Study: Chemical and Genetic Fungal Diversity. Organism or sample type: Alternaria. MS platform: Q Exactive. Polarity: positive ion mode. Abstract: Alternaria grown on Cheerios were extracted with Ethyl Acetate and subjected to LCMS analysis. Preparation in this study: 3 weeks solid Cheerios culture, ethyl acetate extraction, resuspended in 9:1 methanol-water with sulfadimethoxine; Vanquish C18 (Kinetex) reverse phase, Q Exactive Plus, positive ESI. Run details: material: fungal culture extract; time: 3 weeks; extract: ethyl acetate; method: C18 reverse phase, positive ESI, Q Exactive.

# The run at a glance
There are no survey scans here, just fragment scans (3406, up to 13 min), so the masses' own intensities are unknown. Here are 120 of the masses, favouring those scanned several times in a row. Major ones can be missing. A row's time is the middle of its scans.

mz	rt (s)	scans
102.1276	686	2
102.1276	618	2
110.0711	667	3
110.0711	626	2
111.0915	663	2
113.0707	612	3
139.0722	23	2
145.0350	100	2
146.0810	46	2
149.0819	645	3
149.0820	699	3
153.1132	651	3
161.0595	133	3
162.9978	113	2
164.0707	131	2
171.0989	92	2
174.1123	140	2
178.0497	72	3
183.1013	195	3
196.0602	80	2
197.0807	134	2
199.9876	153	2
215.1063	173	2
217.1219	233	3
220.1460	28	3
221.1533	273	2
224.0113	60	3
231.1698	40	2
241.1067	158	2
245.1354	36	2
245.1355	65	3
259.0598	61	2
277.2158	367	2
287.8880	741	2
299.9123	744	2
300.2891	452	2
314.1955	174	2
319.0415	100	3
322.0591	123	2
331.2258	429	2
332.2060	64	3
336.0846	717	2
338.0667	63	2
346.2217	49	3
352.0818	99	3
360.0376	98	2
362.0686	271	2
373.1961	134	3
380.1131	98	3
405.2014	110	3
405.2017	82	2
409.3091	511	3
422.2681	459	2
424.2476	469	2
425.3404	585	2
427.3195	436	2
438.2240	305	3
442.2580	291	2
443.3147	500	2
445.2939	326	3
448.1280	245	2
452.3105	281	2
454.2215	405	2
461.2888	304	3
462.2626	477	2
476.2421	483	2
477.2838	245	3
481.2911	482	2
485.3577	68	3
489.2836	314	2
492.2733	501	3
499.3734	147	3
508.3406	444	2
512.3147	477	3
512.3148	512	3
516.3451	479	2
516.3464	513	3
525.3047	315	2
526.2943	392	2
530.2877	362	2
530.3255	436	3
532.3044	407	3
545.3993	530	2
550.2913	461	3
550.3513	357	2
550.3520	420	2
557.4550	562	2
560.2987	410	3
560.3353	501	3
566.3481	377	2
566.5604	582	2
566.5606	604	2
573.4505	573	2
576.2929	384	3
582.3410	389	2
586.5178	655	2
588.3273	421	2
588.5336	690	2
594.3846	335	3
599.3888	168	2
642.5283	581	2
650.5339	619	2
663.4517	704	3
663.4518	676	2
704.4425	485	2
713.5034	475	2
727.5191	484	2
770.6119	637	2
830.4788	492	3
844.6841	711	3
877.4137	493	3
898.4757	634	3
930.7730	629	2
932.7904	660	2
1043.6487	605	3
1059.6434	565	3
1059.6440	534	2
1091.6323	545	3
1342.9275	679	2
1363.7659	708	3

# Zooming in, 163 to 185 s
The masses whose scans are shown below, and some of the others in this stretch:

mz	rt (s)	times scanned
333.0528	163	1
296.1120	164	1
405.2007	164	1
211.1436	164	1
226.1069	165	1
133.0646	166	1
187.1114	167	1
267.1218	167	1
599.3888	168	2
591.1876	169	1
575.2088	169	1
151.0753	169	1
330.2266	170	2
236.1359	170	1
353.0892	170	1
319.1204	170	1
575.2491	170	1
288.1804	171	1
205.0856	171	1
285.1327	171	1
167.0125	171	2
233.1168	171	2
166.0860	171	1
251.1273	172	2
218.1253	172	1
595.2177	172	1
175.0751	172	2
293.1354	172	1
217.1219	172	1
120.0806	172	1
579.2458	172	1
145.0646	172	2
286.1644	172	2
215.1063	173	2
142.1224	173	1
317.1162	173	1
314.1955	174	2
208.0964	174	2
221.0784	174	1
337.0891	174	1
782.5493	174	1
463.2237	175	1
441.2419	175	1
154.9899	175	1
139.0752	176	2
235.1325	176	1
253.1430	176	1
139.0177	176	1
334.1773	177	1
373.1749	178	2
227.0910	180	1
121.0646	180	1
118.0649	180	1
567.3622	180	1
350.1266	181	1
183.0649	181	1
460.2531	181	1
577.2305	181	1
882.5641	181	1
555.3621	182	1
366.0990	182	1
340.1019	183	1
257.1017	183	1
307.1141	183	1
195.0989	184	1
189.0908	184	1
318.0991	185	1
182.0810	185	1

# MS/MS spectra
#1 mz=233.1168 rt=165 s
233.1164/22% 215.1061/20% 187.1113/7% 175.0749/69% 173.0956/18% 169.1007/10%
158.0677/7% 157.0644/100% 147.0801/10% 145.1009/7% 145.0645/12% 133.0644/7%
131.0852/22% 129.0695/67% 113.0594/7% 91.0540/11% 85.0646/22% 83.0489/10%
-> Fragments: 175.0749 C11H11O2+, 157.0644 C11H9O+, 129.0695 C10H9+, 85.0646 C5H9O+. Composition C14H17O3+; not identified further.

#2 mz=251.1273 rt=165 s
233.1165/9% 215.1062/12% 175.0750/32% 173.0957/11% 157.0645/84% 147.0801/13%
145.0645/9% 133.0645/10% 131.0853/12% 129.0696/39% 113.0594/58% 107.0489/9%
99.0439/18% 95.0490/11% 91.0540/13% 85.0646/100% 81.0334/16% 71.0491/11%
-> Peaks explained: 157.0645 C11H9O+, 113.0594 C6H9O2+, 85.0646 C5H9O+. Composition C14H19O4+; not identified further.

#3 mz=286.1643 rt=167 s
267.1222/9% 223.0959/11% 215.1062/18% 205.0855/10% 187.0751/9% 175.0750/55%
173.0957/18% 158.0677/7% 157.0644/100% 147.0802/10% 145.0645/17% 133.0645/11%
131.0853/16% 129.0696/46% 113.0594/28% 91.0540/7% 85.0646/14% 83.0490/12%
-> Assigned ions: 215.1062 C14H15O2+, 175.0750 C11H11O2+, 173.0957 C12H13O+, 157.0644 C11H9O+, 129.0696 C10H9+, 113.0594 C6H9O2+. C14H24NO5+; most likely C14H20O5 as [M+NH4]+. No structure assigned.

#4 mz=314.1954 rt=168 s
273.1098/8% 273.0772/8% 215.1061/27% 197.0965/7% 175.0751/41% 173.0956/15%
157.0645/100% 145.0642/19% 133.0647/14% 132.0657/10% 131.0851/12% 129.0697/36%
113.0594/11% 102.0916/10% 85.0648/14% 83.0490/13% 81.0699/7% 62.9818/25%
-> C16H28NO5+; most likely C16H24O5 as [M+NH4]+. No structure assigned. This scan alone may not settle the call.

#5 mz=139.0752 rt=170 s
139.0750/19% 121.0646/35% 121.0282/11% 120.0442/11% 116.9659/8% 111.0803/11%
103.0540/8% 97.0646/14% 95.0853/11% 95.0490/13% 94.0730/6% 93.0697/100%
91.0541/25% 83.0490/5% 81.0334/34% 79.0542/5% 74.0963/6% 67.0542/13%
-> Fragment formulas: 121.0646 C8H9O+, 97.0646 C6H9O+, 95.0490 C6H7O+, 93.0697 C7H9+, 91.0541 C7H7+, 81.0334 C5H5O+. Composition C8H11O2+; not identified further.

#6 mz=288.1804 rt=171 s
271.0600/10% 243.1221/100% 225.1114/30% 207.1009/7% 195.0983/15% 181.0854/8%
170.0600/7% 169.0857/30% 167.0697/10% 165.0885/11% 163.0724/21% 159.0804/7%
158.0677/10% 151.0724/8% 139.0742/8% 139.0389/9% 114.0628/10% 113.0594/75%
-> Composition C14H26NO5+; not identified further. This scan alone may not settle the call.
Chance of each structure for C14H22O5 [M+NH4]+: 1-ethoxy-1-(2,4,5-trimethoxyphenyl)propan-2-ol, CCOC(c1cc(OC)c(OC)cc1OC)C(C)O, p=16% | none of these, p=84%

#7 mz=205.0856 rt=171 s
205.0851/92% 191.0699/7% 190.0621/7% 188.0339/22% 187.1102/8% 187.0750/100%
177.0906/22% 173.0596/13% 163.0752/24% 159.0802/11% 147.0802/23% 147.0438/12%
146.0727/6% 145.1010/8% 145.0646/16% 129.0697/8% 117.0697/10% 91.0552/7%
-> Assigned ions: 187.0750 C12H11O2+, 177.0906 C11H13O2+, 163.0752 C10H11O2+, 147.0802 C10H11O+. Composition C12H13O3+; not identified further.

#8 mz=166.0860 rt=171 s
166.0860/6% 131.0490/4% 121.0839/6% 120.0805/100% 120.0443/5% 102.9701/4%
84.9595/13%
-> Composition C9H12NO2+; not identified further.

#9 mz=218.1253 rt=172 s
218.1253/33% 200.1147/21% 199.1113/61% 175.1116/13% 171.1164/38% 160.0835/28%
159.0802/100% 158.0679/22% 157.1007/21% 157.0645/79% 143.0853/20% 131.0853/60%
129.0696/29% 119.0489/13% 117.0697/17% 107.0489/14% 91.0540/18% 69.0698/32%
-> Composition C14H17O2+; not identified further. What was isolated is the M+1 isotope of that ion.

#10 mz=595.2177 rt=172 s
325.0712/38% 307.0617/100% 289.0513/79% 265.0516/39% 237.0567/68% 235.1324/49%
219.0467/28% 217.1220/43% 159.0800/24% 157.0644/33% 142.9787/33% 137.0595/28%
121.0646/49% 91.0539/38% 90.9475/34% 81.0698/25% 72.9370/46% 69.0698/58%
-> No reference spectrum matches. No confident formula. Small ions: 121.0646 C8H9O+, 91.0539 C7H7+, 81.0698 C6H9+, 69.0698 C5H9+. Commonly read as 91.0539 (benzyl or tropylium), though other structures fit.

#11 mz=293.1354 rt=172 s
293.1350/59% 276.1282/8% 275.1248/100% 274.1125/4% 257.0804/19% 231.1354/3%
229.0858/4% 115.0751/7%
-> Peaks explained: 275.1248 C14H20NaO4+, 115.0751 C6H11O2+. C14H22NaO5+; most likely C14H22O5 as [M+Na]+. No structure assigned.

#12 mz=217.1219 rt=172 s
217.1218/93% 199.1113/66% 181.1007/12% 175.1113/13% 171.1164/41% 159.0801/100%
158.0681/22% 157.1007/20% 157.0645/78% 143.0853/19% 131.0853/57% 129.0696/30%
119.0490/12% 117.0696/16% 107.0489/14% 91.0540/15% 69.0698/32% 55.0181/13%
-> Fragments: 199.1113 C14H15O+, 159.0801 C11H11O+, 157.0645 C11H9O+, 131.0853 C10H11+. Composition C14H17O2+; not identified further.

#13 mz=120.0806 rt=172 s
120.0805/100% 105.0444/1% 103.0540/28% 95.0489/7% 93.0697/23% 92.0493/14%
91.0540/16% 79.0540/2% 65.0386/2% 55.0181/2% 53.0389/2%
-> Peaks explained: 103.0540 C8H7+, 93.0697 C7H9+, 91.0540 C7H7+. Composition C8H10N+; not identified further.

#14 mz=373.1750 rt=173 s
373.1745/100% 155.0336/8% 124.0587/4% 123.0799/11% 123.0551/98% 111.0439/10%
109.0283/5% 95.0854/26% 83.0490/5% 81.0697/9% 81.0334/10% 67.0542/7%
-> Assigned product ions: 123.0799 C8H11O+, 123.0551 C6H7N2O+, 95.0854 C7H11+. Tentative composition C20H25N2O5+.

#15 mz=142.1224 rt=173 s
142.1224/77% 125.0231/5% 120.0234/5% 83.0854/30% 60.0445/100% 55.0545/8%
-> Fragment formulas: 83.0854 C6H11+, 60.0445 C2H6NO+, 55.0545 C4H7+. C8H16NO+; most likely C8H15NO as [M+H]+. No structure assigned.
Chance of each structure for C8H15NO [M+H]+: N-Cyclohexylacetamide, CC(=O)NC1CCCCC1, p=47% | none of these, p=53%

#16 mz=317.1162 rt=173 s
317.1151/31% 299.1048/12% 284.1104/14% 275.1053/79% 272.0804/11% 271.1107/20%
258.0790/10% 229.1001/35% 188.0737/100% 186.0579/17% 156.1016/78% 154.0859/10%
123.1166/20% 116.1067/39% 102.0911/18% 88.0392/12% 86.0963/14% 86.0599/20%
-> Assigned product ions: 275.1053 C11H19N2O4S+, 188.0737 C8H14NO2S+. C13H21N2O5S+; most likely C13H20N2O5S as [M+H]+. No structure assigned.

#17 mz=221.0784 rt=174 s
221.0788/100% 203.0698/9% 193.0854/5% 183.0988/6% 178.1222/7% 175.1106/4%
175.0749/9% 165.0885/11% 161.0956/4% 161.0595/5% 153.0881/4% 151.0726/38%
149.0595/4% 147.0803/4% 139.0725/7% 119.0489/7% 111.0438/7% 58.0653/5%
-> Tentative composition C10H14NaO4+. This scan alone may not settle the call.

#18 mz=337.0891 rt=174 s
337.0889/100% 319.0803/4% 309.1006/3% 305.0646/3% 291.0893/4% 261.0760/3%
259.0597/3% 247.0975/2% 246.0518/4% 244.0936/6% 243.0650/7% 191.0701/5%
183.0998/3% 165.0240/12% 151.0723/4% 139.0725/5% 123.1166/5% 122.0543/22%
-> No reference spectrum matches. No confident formula. Small ions: 123.1166 C9H15+.

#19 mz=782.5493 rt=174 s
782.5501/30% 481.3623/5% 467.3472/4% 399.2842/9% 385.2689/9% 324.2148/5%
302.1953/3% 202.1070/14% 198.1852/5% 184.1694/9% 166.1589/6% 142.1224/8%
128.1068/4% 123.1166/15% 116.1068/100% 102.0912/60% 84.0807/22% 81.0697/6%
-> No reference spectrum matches. No confident formula. Small ions: 142.1224 C8H16NO+, 123.1166 C9H15+, 116.1068 C6H14NO+, 102.0912 C5H12NO+, 84.0807 C5H10N+. Commonly read as 84.0807 (lysine or pipecolate immonium), though other structures fit.

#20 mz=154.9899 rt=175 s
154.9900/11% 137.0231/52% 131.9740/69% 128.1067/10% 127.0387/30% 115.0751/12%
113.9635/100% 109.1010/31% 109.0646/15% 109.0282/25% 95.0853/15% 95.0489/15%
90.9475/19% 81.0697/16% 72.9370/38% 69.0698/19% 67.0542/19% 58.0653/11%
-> Reads as iron adduct ion (FeC4H7N2O+).

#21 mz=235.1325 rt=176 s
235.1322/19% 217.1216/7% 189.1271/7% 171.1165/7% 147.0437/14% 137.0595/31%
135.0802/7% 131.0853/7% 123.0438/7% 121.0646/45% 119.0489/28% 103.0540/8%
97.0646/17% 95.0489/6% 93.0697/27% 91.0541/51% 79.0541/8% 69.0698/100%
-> Peaks explained: 137.0595 C8H9O2+, 121.0646 C8H9O+, 91.0541 C7H7+, 69.0698 C5H9+. Composition C14H19O3+; not identified further.

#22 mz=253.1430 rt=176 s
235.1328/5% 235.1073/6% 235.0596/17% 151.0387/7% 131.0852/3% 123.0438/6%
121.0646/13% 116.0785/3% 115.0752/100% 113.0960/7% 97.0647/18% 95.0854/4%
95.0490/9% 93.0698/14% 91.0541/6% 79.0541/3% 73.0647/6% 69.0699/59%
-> Composition C14H21O4+; not identified further.

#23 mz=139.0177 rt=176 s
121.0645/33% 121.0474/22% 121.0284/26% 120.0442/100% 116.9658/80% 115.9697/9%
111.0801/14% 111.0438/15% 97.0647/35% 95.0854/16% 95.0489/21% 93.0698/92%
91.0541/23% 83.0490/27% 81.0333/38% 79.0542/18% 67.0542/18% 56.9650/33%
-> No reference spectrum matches. No confident formula.

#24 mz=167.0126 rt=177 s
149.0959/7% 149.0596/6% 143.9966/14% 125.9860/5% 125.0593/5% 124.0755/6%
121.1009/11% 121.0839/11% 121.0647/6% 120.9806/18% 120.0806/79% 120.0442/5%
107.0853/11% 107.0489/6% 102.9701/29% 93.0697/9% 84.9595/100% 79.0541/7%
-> Reads as calcium adduct ion (CaC5H7N2O2+). This scan alone may not settle the call.

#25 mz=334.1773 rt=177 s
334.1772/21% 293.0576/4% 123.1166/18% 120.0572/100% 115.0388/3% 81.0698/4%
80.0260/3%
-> Peaks explained: 123.1166 C9H15+, 120.0572 C5H11ClN+, 81.0698 C6H9+. C16H29ClNO4+; most likely C16H28ClNO4 as [M+H]+. No structure assigned.
Chance of each structure for C16H28ClNO4 [M+H]+: CC1(C)CC(OC(=O)CCCC(=O)O)CC(C)(C)N1CCCl (in silico), p=14% | none of these, p=86%

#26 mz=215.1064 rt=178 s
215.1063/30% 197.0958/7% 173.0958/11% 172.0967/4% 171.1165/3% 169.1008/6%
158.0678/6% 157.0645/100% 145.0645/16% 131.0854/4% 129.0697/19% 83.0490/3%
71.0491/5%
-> Peaks explained: 173.0958 C12H13O+, 157.0645 C11H9O+, 145.0645 C10H9O+, 129.0697 C10H9+. Composition C14H15O2+; not identified further.

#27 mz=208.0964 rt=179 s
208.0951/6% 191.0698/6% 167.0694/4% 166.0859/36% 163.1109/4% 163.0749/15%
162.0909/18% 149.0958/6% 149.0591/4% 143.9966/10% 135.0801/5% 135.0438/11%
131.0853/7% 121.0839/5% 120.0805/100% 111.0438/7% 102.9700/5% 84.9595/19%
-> Fragments: 166.0859 C9H12NO2+, 163.0749 C10H11O2+, 162.0909 C10H12NO+, 135.0438 C8H7O2+, 131.0853 C10H11+, 120.0805 C8H10N+. Likely N-acetylphenylalanine, CC(=O)NC(Cc1ccccc1)C(=O)O (C11H13NO3, [M+H]+).
Chance of each structure for C11H13NO3 [M+H]+: N-acetylphenylalanine, CC(=O)NC(Cc1ccccc1)C(=O)O, p=79% | none of these, p=21%

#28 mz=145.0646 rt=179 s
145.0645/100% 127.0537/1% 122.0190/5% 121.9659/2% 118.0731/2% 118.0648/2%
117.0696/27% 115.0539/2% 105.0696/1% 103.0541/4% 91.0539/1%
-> Assigned product ions: 117.0696 C9H9+, 115.0539 C9H7+, 103.0541 C8H7+, 91.0539 C7H7+. Composition C10H9O+; not identified further.

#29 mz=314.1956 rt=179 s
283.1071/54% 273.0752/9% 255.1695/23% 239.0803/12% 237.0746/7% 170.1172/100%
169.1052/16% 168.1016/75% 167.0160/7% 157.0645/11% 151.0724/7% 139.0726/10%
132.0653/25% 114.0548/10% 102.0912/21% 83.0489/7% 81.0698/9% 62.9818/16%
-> Fragment formulas: 170.1172 C9H16NO2+, 168.1016 C9H14NO2+. C16H28NO5+; most likely C16H27NO5 as [M+H]+. No structure assigned.

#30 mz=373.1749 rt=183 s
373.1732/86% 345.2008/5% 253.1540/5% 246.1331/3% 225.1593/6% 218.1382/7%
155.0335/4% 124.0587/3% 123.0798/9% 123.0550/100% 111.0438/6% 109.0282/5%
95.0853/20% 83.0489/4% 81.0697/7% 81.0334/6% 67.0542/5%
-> Assigned product ions: 218.1382 C10H20NO4+, 123.0798 C8H11O+, 123.0550 C6H7N2O+, 111.0438 C6H7O2+, 95.0853 C7H11+, 81.0697 C6H9+. Tentative composition C20H25N2O5+.

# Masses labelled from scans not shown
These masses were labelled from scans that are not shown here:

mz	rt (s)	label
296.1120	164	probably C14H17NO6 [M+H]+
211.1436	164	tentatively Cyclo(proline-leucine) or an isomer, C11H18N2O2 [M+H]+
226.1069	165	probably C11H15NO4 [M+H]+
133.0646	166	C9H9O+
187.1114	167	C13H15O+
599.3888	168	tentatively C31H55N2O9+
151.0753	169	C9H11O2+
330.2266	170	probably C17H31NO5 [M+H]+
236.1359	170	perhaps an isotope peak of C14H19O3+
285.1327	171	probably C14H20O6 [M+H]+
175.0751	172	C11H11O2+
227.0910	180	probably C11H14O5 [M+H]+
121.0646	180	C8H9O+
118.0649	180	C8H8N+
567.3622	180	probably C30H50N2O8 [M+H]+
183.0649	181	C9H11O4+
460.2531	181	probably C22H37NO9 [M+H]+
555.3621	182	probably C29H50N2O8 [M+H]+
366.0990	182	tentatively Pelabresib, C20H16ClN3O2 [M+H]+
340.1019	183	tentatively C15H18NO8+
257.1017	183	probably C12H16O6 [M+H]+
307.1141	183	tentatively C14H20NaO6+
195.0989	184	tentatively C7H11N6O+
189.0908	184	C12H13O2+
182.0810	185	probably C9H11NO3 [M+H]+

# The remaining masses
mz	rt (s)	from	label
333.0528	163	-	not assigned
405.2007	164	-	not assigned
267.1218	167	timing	probably [M+H-H2O]+ of the molecule that gives 285.1327 (C14H20O6)
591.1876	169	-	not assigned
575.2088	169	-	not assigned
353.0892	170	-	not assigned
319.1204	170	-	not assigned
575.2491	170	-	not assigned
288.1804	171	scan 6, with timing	probably [M+NH4]+ of the molecule that gives 293.1354 (C14H22O5)
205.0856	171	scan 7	C12H13O3+
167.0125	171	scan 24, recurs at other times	probably a calcium adduct ion (perhaps background, or a peak's tail)
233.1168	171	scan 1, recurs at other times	C14H17O3+ (perhaps background, or a peak's tail)
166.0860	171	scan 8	C9H12NO2+
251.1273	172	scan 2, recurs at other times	C14H19O4+ (perhaps background, or a peak's tail)
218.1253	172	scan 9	perhaps an isotope peak of C14H17O2+
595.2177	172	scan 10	not assigned
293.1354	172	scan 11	probably C14H22O5 [M+Na]+
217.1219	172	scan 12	C14H17O2+
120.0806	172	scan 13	C8H10N+
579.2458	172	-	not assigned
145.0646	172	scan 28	C10H9O+
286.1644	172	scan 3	probably C14H20O5 [M+NH4]+
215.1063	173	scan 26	C14H15O2+
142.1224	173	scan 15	probably C8H15NO [M+H]+
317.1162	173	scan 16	probably C13H20N2O5S [M+H]+
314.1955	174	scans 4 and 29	probably C16H24O5 [M+NH4]+
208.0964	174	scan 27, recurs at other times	likely N-acetylphenylalanine, C11H13NO3 [M+H]+ (perhaps background, or a peak's tail)
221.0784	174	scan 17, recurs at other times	tentatively C10H14NaO4+ (perhaps background, or a peak's tail)
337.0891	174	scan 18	not assigned
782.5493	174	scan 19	not assigned
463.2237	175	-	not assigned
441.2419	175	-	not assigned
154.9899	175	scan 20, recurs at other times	probably an iron adduct ion (perhaps background, or a peak's tail)
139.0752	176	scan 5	C8H11O2+
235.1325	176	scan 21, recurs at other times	C14H19O3+ (perhaps background, or a peak's tail)
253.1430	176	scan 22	C14H21O4+
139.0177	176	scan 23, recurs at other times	not assigned (perhaps background, or a peak's tail)
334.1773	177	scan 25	probably C16H28ClNO4 [M+H]+
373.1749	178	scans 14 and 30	tentatively C20H25N2O5+
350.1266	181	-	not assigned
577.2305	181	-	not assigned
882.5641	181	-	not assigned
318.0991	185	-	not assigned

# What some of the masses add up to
- At 171 s, 2 masses probably come from one molecule, C14H20O6: 285.1327 [M+H]+ and 267.1218 [M+H-H2O]+.
- At 172 s, 2 masses probably come from one molecule, C14H22O5: 293.1354 [M+Na]+ and 288.1804 [M+NH4]+.